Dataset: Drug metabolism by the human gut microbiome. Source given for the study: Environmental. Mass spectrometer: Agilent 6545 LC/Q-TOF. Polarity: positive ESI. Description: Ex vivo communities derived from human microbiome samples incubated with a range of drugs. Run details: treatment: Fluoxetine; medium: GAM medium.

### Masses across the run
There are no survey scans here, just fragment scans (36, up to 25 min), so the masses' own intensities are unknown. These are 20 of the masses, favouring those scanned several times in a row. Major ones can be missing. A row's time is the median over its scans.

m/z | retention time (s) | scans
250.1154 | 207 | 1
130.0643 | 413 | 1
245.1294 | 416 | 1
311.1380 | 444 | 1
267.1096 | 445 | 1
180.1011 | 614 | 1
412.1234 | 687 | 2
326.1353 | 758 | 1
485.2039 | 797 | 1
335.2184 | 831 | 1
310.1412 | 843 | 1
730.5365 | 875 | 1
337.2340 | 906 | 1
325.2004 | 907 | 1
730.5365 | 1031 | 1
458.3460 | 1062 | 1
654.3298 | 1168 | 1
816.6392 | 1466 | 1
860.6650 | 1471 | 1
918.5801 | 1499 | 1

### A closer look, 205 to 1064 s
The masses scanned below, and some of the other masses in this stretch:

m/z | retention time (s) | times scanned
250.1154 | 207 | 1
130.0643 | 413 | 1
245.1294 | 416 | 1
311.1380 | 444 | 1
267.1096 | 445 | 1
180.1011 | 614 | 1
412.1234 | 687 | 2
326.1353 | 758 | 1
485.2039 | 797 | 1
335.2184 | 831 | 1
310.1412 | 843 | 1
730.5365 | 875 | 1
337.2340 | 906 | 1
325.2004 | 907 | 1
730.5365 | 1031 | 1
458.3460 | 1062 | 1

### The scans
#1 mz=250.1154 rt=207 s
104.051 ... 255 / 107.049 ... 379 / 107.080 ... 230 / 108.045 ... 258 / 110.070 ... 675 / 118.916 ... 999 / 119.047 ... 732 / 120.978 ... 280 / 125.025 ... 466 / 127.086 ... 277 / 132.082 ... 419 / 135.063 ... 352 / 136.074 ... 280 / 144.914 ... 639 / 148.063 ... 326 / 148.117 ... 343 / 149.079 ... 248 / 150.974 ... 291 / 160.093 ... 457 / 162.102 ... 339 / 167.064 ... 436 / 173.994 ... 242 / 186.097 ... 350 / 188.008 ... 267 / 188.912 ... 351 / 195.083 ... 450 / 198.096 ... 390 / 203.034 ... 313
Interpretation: By mass alone: 108.045 C6H6NO+, 107.080 C3H11N2O2+.

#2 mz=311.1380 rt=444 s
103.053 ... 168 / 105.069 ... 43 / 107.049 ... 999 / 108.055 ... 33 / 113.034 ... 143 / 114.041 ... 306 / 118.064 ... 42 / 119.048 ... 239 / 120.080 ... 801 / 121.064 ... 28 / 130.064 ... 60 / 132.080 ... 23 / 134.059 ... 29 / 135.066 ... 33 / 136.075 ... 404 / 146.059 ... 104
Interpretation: Likely cyclo(L-Tyr-Phe), O=C1NC(Cc2ccc(O)cc2)C(=O)NC1Cc1ccccc1 or a close isomer (C18H18N2O3, [M+H]+). Class: Carboxylic acids and derivatives.
Annotated peaks:
- 146.059: C9H8NO+ loss of C9H11NO2
- 136.075: C8H10NO+ loss of C10H9NO2
- 130.064: C9H8N+ loss of C9H11NO3
- 120.080: C8H10N+ loss of C10H9NO3
- 119.048: C8H7O+ loss of C10H12N2O2
- 118.064: C8H8N+ loss of C10H11NO3
- 113.034: C4H5N2O2+ loss of C14H14O
- 107.049: C7H7O+
- 105.069: C8H9+
- 103.053: C8H7+

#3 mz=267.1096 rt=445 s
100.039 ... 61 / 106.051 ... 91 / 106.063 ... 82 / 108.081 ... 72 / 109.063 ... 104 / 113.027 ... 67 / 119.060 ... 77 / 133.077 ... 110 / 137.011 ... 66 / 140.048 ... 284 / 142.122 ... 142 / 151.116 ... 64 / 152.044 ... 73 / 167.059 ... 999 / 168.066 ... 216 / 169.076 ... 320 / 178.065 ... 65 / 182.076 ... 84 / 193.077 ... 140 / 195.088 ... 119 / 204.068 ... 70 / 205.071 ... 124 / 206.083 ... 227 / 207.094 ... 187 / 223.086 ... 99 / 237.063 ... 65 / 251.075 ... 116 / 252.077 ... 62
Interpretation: Likely cyclo(L-Phe-D-Pro), O=C1NC(Cc2ccccc2)C(=O)N2CCCC12 or a close isomer (C14H16N2O2, [M+Na]+). This ion alone may not settle the call.
Annotated peaks:
- 237.063: C12H10N2NaO2+ loss of C2H6
- 205.071: C12H10N2Na+ loss of C2H6O2
- 195.088: C11H12N2Na+ loss of C3H4O2
- 178.065: C13H8N+
- 169.076: C11H9N2+ loss of C3H7NaO2
- 119.060: C7H7N2+ loss of C7H9NaO2
- 108.081: C7H10N+ loss of C7H6NNaO2
- 100.039: C4H6NO2+ loss of C10H10NNa

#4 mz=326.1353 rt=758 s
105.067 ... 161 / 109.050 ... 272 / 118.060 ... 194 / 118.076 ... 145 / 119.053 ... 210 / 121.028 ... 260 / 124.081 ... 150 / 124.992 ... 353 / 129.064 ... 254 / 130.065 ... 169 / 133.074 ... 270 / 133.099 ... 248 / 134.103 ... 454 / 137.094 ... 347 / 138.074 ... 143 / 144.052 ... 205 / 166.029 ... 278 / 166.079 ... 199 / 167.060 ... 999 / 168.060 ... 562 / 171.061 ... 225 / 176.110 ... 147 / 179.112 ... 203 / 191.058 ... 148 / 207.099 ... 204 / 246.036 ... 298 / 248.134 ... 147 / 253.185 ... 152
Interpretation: Tentative formulas, best first: C14H20N3O6+ 0.13. By mass alone: 130.065 C9H8N+.

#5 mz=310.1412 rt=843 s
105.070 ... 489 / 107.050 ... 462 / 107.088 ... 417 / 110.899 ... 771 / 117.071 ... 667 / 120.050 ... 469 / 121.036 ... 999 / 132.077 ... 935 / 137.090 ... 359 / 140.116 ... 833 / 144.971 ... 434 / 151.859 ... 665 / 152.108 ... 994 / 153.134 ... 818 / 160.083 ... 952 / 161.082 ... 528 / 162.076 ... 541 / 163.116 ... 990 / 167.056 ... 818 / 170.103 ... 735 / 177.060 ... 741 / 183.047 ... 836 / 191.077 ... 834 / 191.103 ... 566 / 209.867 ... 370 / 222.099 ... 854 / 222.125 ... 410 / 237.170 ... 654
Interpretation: By mass alone: 107.050 C7H7O+, 105.070 C8H9+.

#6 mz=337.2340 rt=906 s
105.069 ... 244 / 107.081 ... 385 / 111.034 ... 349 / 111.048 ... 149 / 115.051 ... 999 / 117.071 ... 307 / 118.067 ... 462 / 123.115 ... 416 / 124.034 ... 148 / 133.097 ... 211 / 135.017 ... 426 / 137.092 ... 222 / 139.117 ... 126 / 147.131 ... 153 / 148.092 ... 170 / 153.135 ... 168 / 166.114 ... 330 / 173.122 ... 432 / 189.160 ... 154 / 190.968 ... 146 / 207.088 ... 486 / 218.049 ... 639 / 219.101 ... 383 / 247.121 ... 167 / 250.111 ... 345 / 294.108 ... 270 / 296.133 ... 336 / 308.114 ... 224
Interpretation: By mass alone: 107.081 C3H11N2O2+, 105.069 C8H9+.

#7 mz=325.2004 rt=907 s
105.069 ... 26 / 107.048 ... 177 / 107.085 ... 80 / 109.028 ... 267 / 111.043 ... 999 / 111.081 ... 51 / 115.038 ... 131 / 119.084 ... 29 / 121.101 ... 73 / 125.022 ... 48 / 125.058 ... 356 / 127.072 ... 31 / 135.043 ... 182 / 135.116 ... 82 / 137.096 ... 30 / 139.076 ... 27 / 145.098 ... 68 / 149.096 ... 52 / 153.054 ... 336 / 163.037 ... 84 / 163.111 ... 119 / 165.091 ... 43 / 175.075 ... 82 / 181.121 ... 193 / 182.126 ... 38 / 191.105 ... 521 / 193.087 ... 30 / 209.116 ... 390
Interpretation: Tentative composition C18H29O5+.
Annotated peaks:
- 209.116: C12H17O3+ loss of C6H12O2
- 191.105: C12H15O2+ loss of C6H14O3
- 181.121: C11H17O2+ loss of C7H12O3
- 175.075: C11H11O2+
- 165.091: C10H13O2+ loss of C8H16O3
- 163.111: C11H15O+ loss of C7H14O4
- 163.037: C9H7O3+
- 153.054: C8H9O3+ loss of C10H20O2
- 149.096: C10H13O+ loss of C8H16O4
- 135.116: C10H15+ loss of C8H14O5
- 135.043: C8H7O2+ loss of C10H22O3
- 125.058: C7H9O2+
- 125.022: C6H5O3+
- 121.101: C9H13+
- 115.038: C5H7O3+
- 111.081: C7H11O+
- 111.043: C6H7O2+
- 109.028: C6H5O2+
- 107.085: C8H11+
- 107.048: C7H7O+

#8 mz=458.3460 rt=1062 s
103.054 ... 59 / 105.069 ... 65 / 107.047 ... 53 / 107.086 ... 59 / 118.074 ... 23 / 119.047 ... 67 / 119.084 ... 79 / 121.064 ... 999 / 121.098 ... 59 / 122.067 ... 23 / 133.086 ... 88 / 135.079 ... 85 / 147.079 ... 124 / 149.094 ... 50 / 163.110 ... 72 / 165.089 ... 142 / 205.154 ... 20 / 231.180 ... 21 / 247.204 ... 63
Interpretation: Tentatively CCCCCCCCCc1ccc(OCCOCCOCCOCCOCCO)cc1 (C25H44O6, [M+NH4]+).
Possible structures for C25H44O6 [M+NH4]+ (probability):
- 0.64 CCCCCCCCCc1ccc(OCCOCCOCCOCCOCCO)cc1
- 0.36 something else
Annotated peaks:
- 247.204: C17H27O+
- 163.110: C11H15O+
- 149.094: C10H13O+
- 147.079: C10H11O+
- 135.079: C9H11O+
- 121.064: C8H9O+
- 119.084: C9H11+
- 119.047: C8H7O+
- 107.086: C8H11+
- 107.047: C7H7O+
- 105.069: C8H9+
- 103.054: C8H7+

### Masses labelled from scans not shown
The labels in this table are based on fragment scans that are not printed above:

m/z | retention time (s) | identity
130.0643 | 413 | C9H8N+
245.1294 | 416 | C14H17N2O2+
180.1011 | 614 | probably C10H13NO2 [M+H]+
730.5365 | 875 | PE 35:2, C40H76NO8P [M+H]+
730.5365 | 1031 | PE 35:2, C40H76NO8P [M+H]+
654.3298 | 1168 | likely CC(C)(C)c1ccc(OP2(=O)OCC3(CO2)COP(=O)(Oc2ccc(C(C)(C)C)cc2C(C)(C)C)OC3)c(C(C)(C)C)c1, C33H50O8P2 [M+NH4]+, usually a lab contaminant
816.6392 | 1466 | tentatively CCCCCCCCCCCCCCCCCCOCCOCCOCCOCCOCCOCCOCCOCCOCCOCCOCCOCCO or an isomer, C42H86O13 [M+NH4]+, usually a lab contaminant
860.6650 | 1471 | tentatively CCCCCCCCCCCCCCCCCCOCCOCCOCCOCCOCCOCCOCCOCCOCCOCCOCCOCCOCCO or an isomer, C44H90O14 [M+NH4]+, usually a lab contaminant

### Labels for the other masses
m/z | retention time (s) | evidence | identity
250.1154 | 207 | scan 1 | unassigned
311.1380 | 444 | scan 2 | likely cyclo(L-Tyr-Phe) or an isomer, C18H18N2O3 [M+H]+
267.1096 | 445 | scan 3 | likely cyclo(L-Phe-D-Pro) or an isomer, C14H16N2O2 [M+Na]+
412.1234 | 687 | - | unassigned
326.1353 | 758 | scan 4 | unassigned
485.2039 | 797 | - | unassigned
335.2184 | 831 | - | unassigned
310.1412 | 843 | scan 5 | unassigned
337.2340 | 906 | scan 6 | unassigned
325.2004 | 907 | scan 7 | tentatively C18H29O5+
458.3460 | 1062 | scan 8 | tentatively CCCCCCCCCc1ccc(OCCOCCOCCOCCOCCO)cc1, C25H44O6 [M+NH4]+, usually a lab contaminant
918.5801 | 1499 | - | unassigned